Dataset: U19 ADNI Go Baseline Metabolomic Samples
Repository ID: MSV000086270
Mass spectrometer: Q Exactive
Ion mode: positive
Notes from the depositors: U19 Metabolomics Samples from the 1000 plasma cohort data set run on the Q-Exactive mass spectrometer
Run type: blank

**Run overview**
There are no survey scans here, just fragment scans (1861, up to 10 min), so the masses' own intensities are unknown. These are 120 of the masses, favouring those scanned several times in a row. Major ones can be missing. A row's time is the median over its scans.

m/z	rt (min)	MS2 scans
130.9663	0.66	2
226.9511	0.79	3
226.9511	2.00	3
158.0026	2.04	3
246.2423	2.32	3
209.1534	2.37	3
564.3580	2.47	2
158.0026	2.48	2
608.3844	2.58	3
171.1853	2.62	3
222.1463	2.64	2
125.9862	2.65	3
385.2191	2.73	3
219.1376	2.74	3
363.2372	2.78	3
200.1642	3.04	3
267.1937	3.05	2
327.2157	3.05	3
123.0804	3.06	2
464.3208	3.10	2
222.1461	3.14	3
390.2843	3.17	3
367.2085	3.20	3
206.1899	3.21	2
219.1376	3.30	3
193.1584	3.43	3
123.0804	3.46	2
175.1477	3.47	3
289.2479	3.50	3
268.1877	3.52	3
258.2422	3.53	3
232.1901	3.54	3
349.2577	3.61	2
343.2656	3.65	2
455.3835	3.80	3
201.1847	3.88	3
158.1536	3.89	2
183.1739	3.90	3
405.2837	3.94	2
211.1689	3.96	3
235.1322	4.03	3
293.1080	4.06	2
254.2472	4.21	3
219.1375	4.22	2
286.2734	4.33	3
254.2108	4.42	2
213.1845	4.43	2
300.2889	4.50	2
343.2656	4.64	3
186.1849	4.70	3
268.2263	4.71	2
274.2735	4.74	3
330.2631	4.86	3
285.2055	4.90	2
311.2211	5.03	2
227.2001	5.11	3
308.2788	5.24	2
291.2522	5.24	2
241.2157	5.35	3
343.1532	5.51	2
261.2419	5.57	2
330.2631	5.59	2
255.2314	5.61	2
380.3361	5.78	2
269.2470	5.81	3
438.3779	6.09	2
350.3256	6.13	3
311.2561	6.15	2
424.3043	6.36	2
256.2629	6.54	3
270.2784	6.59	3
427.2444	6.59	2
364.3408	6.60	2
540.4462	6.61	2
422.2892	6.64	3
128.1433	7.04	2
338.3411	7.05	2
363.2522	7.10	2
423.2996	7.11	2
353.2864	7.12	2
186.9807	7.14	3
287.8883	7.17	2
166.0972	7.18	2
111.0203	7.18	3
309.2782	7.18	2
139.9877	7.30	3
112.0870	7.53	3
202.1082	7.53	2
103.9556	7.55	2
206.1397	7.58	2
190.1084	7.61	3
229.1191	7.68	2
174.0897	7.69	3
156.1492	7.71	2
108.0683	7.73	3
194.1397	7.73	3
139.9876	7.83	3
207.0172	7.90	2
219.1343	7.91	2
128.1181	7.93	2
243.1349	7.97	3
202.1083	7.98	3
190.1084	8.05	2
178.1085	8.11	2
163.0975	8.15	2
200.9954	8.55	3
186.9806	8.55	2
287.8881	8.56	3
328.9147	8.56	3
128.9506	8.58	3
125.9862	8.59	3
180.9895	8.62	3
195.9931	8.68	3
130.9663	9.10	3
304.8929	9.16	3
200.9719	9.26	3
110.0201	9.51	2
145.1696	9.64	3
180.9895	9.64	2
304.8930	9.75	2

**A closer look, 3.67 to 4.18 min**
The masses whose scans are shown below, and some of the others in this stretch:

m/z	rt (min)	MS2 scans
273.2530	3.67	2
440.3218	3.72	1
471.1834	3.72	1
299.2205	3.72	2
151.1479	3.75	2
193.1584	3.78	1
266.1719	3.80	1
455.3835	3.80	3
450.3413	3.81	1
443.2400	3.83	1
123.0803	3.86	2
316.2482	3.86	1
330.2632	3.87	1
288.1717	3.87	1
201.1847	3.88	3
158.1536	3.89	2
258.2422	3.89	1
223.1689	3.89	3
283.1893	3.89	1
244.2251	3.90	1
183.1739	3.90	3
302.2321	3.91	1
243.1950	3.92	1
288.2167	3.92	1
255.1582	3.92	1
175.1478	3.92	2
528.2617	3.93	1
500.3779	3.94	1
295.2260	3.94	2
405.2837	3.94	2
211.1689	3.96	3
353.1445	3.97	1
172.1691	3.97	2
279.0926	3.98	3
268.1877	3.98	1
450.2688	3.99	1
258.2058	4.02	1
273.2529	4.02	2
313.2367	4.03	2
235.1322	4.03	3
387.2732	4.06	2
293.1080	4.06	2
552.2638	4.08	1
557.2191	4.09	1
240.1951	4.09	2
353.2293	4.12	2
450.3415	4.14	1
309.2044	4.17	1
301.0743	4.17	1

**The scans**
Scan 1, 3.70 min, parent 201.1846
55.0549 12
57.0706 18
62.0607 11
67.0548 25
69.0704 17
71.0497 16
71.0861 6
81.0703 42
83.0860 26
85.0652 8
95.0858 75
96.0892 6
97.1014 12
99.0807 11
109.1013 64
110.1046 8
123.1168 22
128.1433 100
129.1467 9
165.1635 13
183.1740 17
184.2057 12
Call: Likely formula C12H24O2 ([M+H]+, ion C12H25O2+).
Peaks: 55.0549 = C4H7+ (loss of C8H18O2) | 57.0706 = C4H9+ (loss of C8H16O2) | 67.0548 = C5H7+ | 69.0704 = C5H9+ (loss of C7H16O2) | 71.0497 = C4H7O+ (loss of C8H18O) | 71.0861 = C5H11+ (loss of C7H14O2) | 81.0703 = C6H9+ | 83.0860 = C6H11+ (loss of C6H14O2) | 85.0652 = C5H9O+ (loss of C7H16O) | 95.0858 = C7H11+ | 97.1014 = C7H13+ (loss of C5H12O2) | 99.0807 = C6H11O+ (loss of C6H14O) | 109.1013 = C8H13+ | 165.1635 = C12H21+ (loss of 2 H2O) | 183.1740 = C12H23O+ (loss of H2O)

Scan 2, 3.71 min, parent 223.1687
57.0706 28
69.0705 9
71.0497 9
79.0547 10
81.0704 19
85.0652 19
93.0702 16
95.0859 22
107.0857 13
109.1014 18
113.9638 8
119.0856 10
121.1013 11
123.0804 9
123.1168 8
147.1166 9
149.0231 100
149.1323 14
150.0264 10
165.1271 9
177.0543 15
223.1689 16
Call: Ion formula C14H23O2+; adduct and structure open.
Peaks: 57.0706 = C4H9+ (loss of C10H14O2) | 69.0705 = C5H9+ (loss of C9H14O2) | 71.0497 = C4H7O+ (loss of C10H16O) | 79.0547 = C6H7+ (loss of C8H16O2) | 81.0704 = C6H9+ (loss of C8H14O2) | 85.0652 = C5H9O+ (loss of C9H14O) | 93.0702 = C7H9+ (loss of C7H14O2) | 95.0859 = C7H11+ (loss of C7H12O2) | 107.0857 = C8H11+ (loss of C6H12O2) | 109.1014 = C8H13+ (loss of C6H10O2) | 119.0856 = C9H11+ (loss of C5H12O2) | 123.0804 = C8H11O+ (loss of C6H12O) | 147.1166 = C11H15+ (loss of C3H8O2) | 149.1323 = C11H17+ (loss of C3H6O2) | 165.1271 = C11H17O+ (loss of C3H6O) | 223.1689 = C14H23O2+ (precursor)

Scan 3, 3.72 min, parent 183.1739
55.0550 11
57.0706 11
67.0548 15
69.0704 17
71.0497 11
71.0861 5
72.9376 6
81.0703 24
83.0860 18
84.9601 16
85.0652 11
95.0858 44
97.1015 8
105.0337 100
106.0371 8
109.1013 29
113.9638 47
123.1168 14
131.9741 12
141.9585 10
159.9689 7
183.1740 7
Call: Appears at about the same time as scan 1, and the two masses fit one molecule, C12H24O2, as [M+H]+ there and [M+H-H2O]+ here. The ion is then C12H23O+.
Peaks: 55.0550 = C4H7+ (loss of C8H16O) | 57.0706 = C4H9+ (loss of C8H14O) | 67.0548 = C5H7+ (loss of C7H16O) | 69.0704 = C5H9+ (loss of C7H14O) | 71.0497 = C4H7O+ (loss of C8H16) | 71.0861 = C5H11+ (loss of C7H12O) | 81.0703 = C6H9+ (loss of C6H14O) | 83.0860 = C6H11+ (loss of C6H12O) | 85.0652 = C5H9O+ (loss of C7H14) | 95.0858 = C7H11+ (loss of C5H12O) | 97.1015 = C7H13+ (loss of C5H10O) | 109.1013 = C8H13+ (loss of C4H10O) | 183.1740 = C12H23O+ (precursor)
Chance of each structure for C12H22O [M+H]+: Cyclododecanone, O=C1CCCCCCCCCCC1, p=9% | 4-Dodecenal, CCCCCCCC=CCCC=O, p=3% | something else, p=88%

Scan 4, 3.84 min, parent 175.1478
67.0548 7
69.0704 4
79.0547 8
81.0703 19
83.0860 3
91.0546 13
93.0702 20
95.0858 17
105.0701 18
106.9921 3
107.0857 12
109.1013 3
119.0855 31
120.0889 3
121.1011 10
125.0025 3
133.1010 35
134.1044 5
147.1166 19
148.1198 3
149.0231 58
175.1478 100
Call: Ion formula C13H19+; adduct and structure open. A better scan would help confirm this.
Peaks: 67.0548 = C5H7+ (loss of C8H12) | 69.0704 = C5H9+ (loss of C8H10) | 79.0547 = C6H7+ (loss of C7H12) | 81.0703 = C6H9+ (loss of C7H10) | 83.0860 = C6H11+ (loss of C7H8) | 91.0546 = C7H7+ (loss of C6H12) | 93.0702 = C7H9+ (loss of C6H10) | 95.0858 = C7H11+ (loss of C6H8) | 105.0701 = C8H9+ (loss of C5H10) | 107.0857 = C8H11+ (loss of C5H8) | 109.1013 = C8H13+ (loss of C5H6) | 119.0855 = C9H11+ (loss of C4H8) | 133.1010 = C10H13+ (loss of C3H6) | 147.1166 = C11H15+ (loss of C2H4) | 175.1478 = C13H19+ (precursor)

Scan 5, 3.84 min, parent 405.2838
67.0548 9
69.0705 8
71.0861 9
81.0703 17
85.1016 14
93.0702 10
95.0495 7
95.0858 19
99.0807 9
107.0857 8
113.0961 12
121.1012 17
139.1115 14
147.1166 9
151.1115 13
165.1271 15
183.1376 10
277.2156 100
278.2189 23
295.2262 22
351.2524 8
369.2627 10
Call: Tentatively the lipid MG 18:1;O3 (C21H40O7, [M+H]+).
Peaks: 67.0548 = C5H7+ | 69.0705 = C5H9+ | 71.0861 = C5H11+ | 81.0703 = C6H9+ | 85.1016 = C6H13+ | 93.0702 = C7H9+ | 95.0495 = C6H7O+ | 95.0858 = C7H11+ | 99.0807 = C6H11O+ | 107.0857 = C8H11+ | 113.0961 = C7H13O+ | 139.1115 = C9H15O+ | 147.1166 = C11H15+ | 151.1115 = C10H15O+ | 165.1271 = C11H17O+ | 183.1376 = C11H19O2+ | 277.2156 = C18H29O2+ | 295.2262 = C18H31O3+ | 351.2524 = C21H35O4+ (loss of 3 H2O)

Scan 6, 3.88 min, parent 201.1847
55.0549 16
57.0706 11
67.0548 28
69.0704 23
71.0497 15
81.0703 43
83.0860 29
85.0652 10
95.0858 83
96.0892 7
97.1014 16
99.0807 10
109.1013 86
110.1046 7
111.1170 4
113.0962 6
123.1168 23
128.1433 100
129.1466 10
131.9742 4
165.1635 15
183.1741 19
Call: Likely formula C12H24O2 ([M+H]+, ion C12H25O2+).
Peaks: 55.0549 = C4H7+ (loss of C8H18O2) | 57.0706 = C4H9+ (loss of C8H16O2) | 67.0548 = C5H7+ | 69.0704 = C5H9+ (loss of C7H16O2) | 71.0497 = C4H7O+ (loss of C8H18O) | 81.0703 = C6H9+ | 83.0860 = C6H11+ (loss of C6H14O2) | 85.0652 = C5H9O+ (loss of C7H16O) | 95.0858 = C7H11+ | 97.1014 = C7H13+ (loss of C5H12O2) | 99.0807 = C6H11O+ (loss of C6H14O) | 109.1013 = C8H13+ | 111.1170 = C8H15+ (loss of C4H10O2) | 113.0962 = C7H13O+ (loss of C5H12O) | 165.1635 = C12H21+ (loss of 2 H2O) | 183.1741 = C12H23O+ (loss of H2O)

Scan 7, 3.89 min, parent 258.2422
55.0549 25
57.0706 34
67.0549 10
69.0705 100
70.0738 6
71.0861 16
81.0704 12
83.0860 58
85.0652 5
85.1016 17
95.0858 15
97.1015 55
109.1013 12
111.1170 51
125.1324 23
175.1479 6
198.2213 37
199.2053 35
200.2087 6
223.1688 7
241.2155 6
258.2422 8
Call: Ion formula C15H32NO2+; adduct and structure open.
Peaks: 55.0549 = C4H7+ | 57.0706 = C4H9+ | 67.0549 = C5H7+ | 69.0705 = C5H9+ (loss of C10H23NO2) | 71.0861 = C5H11+ (loss of C10H21NO2) | 81.0704 = C6H9+ | 83.0860 = C6H11+ (loss of C9H21NO2) | 85.0652 = C5H9O+ (loss of C10H23NO) | 85.1016 = C6H13+ (loss of C9H19NO2) | 95.0858 = C7H11+ | 97.1015 = C7H13+ (loss of C8H19NO2) | 109.1013 = C8H13+ | 111.1170 = C8H15+ (loss of C7H17NO2) | 125.1324 = C9H17+ (loss of C6H15NO2) | 198.2213 = C13H28N+ (loss of C2H4O2) | 199.2053 = C13H27O+ (loss of C2H5NO) | 241.2155 = C15H29O2+ (loss of NH3) | 258.2422 = C15H32NO2+ (precursor)

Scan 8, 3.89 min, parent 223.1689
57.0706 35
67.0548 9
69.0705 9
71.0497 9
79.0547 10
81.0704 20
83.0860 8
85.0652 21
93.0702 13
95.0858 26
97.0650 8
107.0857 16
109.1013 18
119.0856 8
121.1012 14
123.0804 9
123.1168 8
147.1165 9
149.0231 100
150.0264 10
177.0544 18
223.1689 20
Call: Ion formula C14H23O2+; adduct and structure open.
Peaks: 57.0706 = C4H9+ (loss of C10H14O2) | 67.0548 = C5H7+ (loss of C9H16O2) | 69.0705 = C5H9+ (loss of C9H14O2) | 71.0497 = C4H7O+ (loss of C10H16O) | 79.0547 = C6H7+ (loss of C8H16O2) | 81.0704 = C6H9+ (loss of C8H14O2) | 83.0860 = C6H11+ (loss of C8H12O2) | 85.0652 = C5H9O+ (loss of C9H14O) | 93.0702 = C7H9+ (loss of C7H14O2) | 95.0858 = C7H11+ (loss of C7H12O2) | 97.0650 = C6H9O+ (loss of C8H14O) | 107.0857 = C8H11+ (loss of C6H12O2) | 109.1013 = C8H13+ (loss of C6H10O2) | 119.0856 = C9H11+ (loss of C5H12O2) | 123.0804 = C8H11O+ (loss of C6H12O) | 147.1165 = C11H15+ (loss of C3H8O2) | 223.1689 = C14H23O2+ (precursor)

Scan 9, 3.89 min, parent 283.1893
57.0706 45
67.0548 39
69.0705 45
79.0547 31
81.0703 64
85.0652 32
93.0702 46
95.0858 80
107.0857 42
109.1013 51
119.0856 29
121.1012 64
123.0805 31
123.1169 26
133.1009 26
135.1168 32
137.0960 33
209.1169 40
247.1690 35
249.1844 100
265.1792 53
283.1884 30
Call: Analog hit: 1-methyl-4-(6-methylhept-5-en-2-yl)-2,3-dioxabicyclo[2.2.2]oct-5-ene | CC(C)=CCCC(C)C12C=CC(C)(CC1)OO2 | [M+H]+ | delta +46.0055 | +CH2O2. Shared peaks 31, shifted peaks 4. So [M+H]+ of C16H26O4. Treat the relationship as a lead only.
Peaks: 57.0706 = C4H9+ | 67.0548 = C5H7+ | 69.0705 = C5H9+ | 79.0547 = C6H7+ | 81.0703 = C6H9+ | 85.0652 = C5H9O+ (loss of C11H18O3) | 93.0702 = C7H9+ (loss of C9H18O4) | 95.0858 = C7H11+ (loss of C9H16O4) | 107.0857 = C8H11+ (loss of C8H16O4) | 109.1013 = C8H13+ (loss of C8H14O4) | 119.0856 = C9H11+ (loss of C7H16O4) | 123.0805 = C8H11O+ (loss of C8H16O3) | 133.1009 = C10H13+ (loss of C6H14O4) | 209.1169 = C12H17O3+ (loss of C4H10O) | 247.1690 = C16H23O2+ (loss of 2 H2O) | 265.1792 = C16H25O3+ (loss of H2O) | 283.1884 = C16H27O4+ (precursor)

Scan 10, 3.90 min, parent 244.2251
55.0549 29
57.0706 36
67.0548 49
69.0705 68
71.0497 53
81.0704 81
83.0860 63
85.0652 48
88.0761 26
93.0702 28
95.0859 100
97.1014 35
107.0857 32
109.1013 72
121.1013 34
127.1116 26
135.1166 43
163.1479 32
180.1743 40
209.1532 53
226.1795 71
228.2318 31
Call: Small ions: 127.1116 C8H15O+. No formula scored well. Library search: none.

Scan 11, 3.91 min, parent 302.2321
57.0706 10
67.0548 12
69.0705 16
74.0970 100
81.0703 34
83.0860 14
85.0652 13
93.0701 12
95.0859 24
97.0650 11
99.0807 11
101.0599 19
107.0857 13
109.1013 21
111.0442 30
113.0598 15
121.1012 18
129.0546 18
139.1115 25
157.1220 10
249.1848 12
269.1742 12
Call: Best ion formula, uncertain: C16H32NO4+.
Peaks: 57.0706 = C4H9+ | 67.0548 = C5H7+ | 69.0705 = C5H9+ | 74.0970 = C4H12N+ | 81.0703 = C6H9+ | 83.0860 = C6H11+ | 85.0652 = C5H9O+ | 93.0701 = C7H9+ | 95.0859 = C7H11+ | 97.0650 = C6H9O+ | 99.0807 = C6H11O+ | 101.0599 = C5H9O2+ | 107.0857 = C8H11+ | 109.1013 = C8H13+ (loss of C8H19NO4) | 111.0442 = C6H7O2+ | 113.0598 = C6H9O2+ (loss of C10H23NO2) | 129.0546 = C6H9O3+ (loss of C10H23NO) | 139.1115 = C9H15O+ (loss of C7H17NO3) | 157.1220 = C9H17O2+ (loss of C7H15NO2) | 249.1848 = C16H25O2+ (loss of 2 H2O + NH3)

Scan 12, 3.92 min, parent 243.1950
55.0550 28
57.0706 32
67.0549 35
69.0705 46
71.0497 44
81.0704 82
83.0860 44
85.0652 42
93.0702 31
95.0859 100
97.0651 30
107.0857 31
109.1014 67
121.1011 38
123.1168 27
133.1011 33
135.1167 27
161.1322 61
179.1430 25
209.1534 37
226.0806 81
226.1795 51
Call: Likely formula C14H26O3 ([M+H]+, ion C14H27O3+).
Peaks: 55.0550 = C4H7+ (loss of C10H20O3) | 57.0706 = C4H9+ (loss of C10H18O3) | 67.0549 = C5H7+ (loss of C9H20O3) | 69.0705 = C5H9+ (loss of C9H18O3) | 71.0497 = C4H7O+ (loss of C10H20O2) | 81.0704 = C6H9+ (loss of C8H18O3) | 83.0860 = C6H11+ (loss of C8H16O3) | 85.0652 = C5H9O+ (loss of C9H18O2) | 93.0702 = C7H9+ | 95.0859 = C7H11+ (loss of C7H16O3) | 97.0651 = C6H9O+ (loss of C8H18O2) | 107.0857 = C8H11+ | 109.1014 = C8H13+ (loss of C6H14O3) | 133.1011 = C10H13+ | 161.1322 = C12H17+ | 179.1430 = C12H19O+ | 209.1534 = C13H21O2+

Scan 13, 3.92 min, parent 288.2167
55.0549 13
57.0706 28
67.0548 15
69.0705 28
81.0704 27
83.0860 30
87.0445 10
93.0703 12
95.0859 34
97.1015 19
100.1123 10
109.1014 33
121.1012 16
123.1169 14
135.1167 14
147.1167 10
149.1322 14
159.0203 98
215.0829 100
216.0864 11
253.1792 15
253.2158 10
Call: Best ion formula, uncertain: C15H30NO4+. A better scan would help confirm this.
Peaks: 55.0549 = C4H7+ | 57.0706 = C4H9+ | 67.0548 = C5H7+ | 69.0705 = C5H9+ | 81.0704 = C6H9+ | 83.0860 = C6H11+ | 87.0445 = C4H7O2+ | 93.0703 = C7H9+ | 95.0859 = C7H11+ (loss of C8H19NO4) | 97.1015 = C7H13+ (loss of C8H17NO4) | 100.1123 = C6H14N+ (loss of C9H16O4) | 109.1014 = C8H13+ (loss of C7H17NO4) | 147.1167 = C11H15+ | 149.1322 = C11H17+ | 253.1792 = C15H25O3+ (loss of H2O + NH3)

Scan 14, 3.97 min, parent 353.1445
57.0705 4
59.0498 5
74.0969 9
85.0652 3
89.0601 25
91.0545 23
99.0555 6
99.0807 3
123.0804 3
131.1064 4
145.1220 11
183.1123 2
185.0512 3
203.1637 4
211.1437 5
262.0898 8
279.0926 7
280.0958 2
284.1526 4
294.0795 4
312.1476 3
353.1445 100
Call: Ion formula C25H22P+; adduct and structure open.

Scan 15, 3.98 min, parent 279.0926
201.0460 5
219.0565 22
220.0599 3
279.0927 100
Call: Best ion formula, uncertain: C18H16OP+.

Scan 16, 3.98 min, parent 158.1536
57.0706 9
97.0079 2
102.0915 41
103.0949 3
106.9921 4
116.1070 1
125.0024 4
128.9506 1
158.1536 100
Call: Likely formula C9H19NO ([M+H]+, ion C9H20NO+).
Peaks: 57.0706 = C4H9+ (loss of C5H11NO) | 102.0915 = C5H12NO+ (loss of C4H8) | 158.1536 = C9H20NO+ (precursor)

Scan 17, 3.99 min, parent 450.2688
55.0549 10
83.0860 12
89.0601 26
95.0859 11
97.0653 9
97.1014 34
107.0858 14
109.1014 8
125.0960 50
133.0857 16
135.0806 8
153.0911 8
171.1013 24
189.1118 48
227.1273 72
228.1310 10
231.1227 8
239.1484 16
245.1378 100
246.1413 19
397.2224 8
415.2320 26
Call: Best ion formula, uncertain: C21H40NO9+.
Peaks: 55.0549 = C4H7+ | 83.0860 = C6H11+ | 89.0601 = C4H9O2+ | 95.0859 = C7H11+ | 97.0653 = C6H9O+ | 97.1014 = C7H13+ | 107.0858 = C8H11+ | 109.1014 = C8H13+ | 125.0960 = C8H13O+ | 133.0857 = C6H13O3+ | 135.0806 = C9H11O+ | 153.0911 = C9H13O2+ | 171.1013 = C9H15O3+ | 189.1118 = C9H17O4+ | 227.1273 = C12H19O4+ | 231.1227 = C11H19O5+ | 239.1484 = C10H23O6+ | 245.1378 = C12H21O5+ | 397.2224 = C21H33O7+ (loss of 2 H2O + NH3) | 415.2320 = C21H35O8+ (loss of H2O + NH3)

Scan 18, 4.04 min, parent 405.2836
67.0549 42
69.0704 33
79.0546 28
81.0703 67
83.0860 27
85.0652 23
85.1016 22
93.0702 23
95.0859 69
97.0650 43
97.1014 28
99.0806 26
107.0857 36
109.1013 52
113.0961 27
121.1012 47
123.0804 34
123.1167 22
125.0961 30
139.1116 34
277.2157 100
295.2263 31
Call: Likely formula C21H40O7 ([M+H]+, ion C21H41O7+). Likely class: Fatty Acyls.
Peaks: 67.0549 = C5H7+ | 69.0704 = C5H9+ | 79.0546 = C6H7+ | 81.0703 = C6H9+ | 83.0860 = C6H11+ | 85.0652 = C5H9O+ | 85.1016 = C6H13+ | 93.0702 = C7H9+ | 95.0859 = C7H11+ | 97.0650 = C6H9O+ | 97.1014 = C7H13+ | 99.0806 = C6H11O+ | 107.0857 = C8H11+ | 109.1013 = C8H13+ | 113.0961 = C7H13O+ | 123.0804 = C8H11O+ | 125.0961 = C8H13O+ | 139.1116 = C9H15O+ | 277.2157 = C18H29O2+ | 295.2263 = C18H31O3+

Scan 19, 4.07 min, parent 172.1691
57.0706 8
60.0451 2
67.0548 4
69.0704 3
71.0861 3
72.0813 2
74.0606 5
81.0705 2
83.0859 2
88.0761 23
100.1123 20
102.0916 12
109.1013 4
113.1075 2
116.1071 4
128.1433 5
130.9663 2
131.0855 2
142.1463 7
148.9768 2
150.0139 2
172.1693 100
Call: Likely formula C10H21NO ([M+H]+, ion C10H22NO+).
Peaks: 57.0706 = C4H9+ (loss of C6H13NO) | 60.0451 = C2H6NO+ (loss of C8H16) | 67.0548 = C5H7+ | 69.0704 = C5H9+ (loss of C5H13NO) | 71.0861 = C5H11+ (loss of C5H11NO) | 72.0813 = C4H10N+ (loss of C6H12O) | 74.0606 = C3H8NO+ (loss of C7H14) | 81.0705 = C6H9+ | 83.0859 = C6H11+ (loss of C4H11NO) | 88.0761 = C4H10NO+ (loss of C6H12) | 100.1123 = C6H14N+ (loss of C4H8O) | 102.0916 = C5H12NO+ (loss of C5H10) | 109.1013 = C8H13+ | 116.1071 = C6H14NO+ (loss of C4H8) | 128.1433 = C8H18N+ (loss of C2H4O) | 172.1693 = C10H22NO+ (precursor)
Chance of each structure for C10H21NO [M+H]+: N,N-Dimethyloctanamide, CCCCCCCC(=O)N(C)C, p=8% | N-pentylpentanamide, CCCCCNC(=O)CCCC, p=5% | Decanamide, CCCCCCCCCC(N)=O, p=5% | something else, p=82%

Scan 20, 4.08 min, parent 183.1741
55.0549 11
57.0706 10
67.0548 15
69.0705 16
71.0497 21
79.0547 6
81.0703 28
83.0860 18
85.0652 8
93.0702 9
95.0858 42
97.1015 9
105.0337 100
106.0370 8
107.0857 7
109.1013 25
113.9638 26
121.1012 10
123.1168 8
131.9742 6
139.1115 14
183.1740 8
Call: This mass peaks at the same time as that of scan 1, and the two masses fit one molecule, C12H24O2, as [M+H]+ there and [M+H-H2O]+ here. That would make the ion C12H23O+.
Peaks: 55.0549 = C4H7+ (loss of C8H16O) | 57.0706 = C4H9+ (loss of C8H14O) | 67.0548 = C5H7+ (loss of C7H16O) | 69.0705 = C5H9+ (loss of C7H14O) | 71.0497 = C4H7O+ (loss of C8H16) | 79.0547 = C6H7+ | 81.0703 = C6H9+ (loss of C6H14O) | 83.0860 = C6H11+ (loss of C6H12O) | 85.0652 = C5H9O+ (loss of C7H14) | 93.0702 = C7H9+ | 95.0858 = C7H11+ (loss of C5H12O) | 97.1015 = C7H13+ (loss of C5H10O) | 109.1013 = C8H13+ (loss of C4H10O) | 139.1115 = C9H15O+ (loss of C3H8) | 183.1740 = C12H23O+ (precursor)
Chance of each structure for C12H22O [M+H]+: Cyclododecanone, O=C1CCCCCCCCCCC1, p=9% | 4-Dodecenal, CCCCCCCC=CCCC=O, p=3% | something else, p=88%

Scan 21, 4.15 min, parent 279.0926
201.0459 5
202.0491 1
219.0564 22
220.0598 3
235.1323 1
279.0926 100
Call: Tentatively Triphenylphosphine oxide, O=P(c1ccccc1)(c1ccccc1)c1ccccc1 (C18H15OP, [M+H]+).

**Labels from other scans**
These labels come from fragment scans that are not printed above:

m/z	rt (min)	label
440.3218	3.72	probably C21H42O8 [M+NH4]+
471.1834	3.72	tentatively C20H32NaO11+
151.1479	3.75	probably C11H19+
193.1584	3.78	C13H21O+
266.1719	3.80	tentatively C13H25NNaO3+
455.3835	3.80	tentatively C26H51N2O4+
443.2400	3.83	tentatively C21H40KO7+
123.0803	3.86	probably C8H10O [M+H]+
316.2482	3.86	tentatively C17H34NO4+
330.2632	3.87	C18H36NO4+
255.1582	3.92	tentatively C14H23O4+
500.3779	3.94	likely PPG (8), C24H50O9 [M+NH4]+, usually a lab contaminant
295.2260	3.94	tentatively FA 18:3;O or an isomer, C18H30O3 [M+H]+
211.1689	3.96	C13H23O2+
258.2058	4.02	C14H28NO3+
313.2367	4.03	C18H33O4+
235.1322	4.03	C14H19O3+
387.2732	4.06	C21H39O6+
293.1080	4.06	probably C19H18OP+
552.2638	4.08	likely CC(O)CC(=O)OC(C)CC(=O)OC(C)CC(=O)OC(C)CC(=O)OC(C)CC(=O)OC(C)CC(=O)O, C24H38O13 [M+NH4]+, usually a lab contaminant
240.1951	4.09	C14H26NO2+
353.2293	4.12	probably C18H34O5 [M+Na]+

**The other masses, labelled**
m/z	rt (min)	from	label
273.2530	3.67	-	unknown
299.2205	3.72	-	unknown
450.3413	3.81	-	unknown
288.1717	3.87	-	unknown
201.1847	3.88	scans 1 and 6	probably C12H24O2 [M+H]+
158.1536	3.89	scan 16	probably C9H19NO [M+H]+
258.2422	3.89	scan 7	C15H32NO2+
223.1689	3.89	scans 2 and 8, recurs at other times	C14H23O2+ (perhaps background, or a peak's tail)
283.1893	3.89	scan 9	probably C16H26O4 [M+H]+
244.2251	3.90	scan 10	unknown
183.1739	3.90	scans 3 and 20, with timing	probably [M+H-H2O]+ of the molecule that gives 201.1847 (C12H24O2)
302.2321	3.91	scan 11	tentatively C16H32NO4+
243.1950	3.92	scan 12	probably C14H26O3 [M+H]+
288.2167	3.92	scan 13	tentatively C15H30NO4+
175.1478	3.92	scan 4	probably C13H19+
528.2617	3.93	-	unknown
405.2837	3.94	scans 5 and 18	tentatively MG 18:1;O3, C21H40O7 [M+H]+
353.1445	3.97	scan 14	probably C25H22P+
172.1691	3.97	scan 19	probably C10H21NO [M+H]+
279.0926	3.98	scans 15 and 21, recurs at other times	tentatively Triphenylphosphine oxide, C18H15OP [M+H]+, usually a lab contaminant (perhaps background, or a peak's tail)
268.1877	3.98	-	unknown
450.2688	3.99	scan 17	tentatively C21H40NO9+
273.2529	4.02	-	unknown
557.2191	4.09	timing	probably [M+Na]+ of the molecule that gives 552.2638 (C24H38O13), usually a lab contaminant
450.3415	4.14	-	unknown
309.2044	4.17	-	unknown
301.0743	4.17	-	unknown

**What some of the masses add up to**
- At 3.88 min, 2 masses probably come from one molecule, C12H24O2: 201.1847 [M+H]+ and 183.1739 [M+H-H2O]+.
- At 4.08 min, 2 masses probably come from one molecule, likely CC(O)CC(=O)OC(C)CC(=O)OC(C)CC(=O)OC(C)CC(=O)OC(C)CC(=O)OC(C)CC(=O)O (C24H38O13), usually a lab contaminant: 552.2638 [M+NH4]+ and 557.2191 [M+Na]+.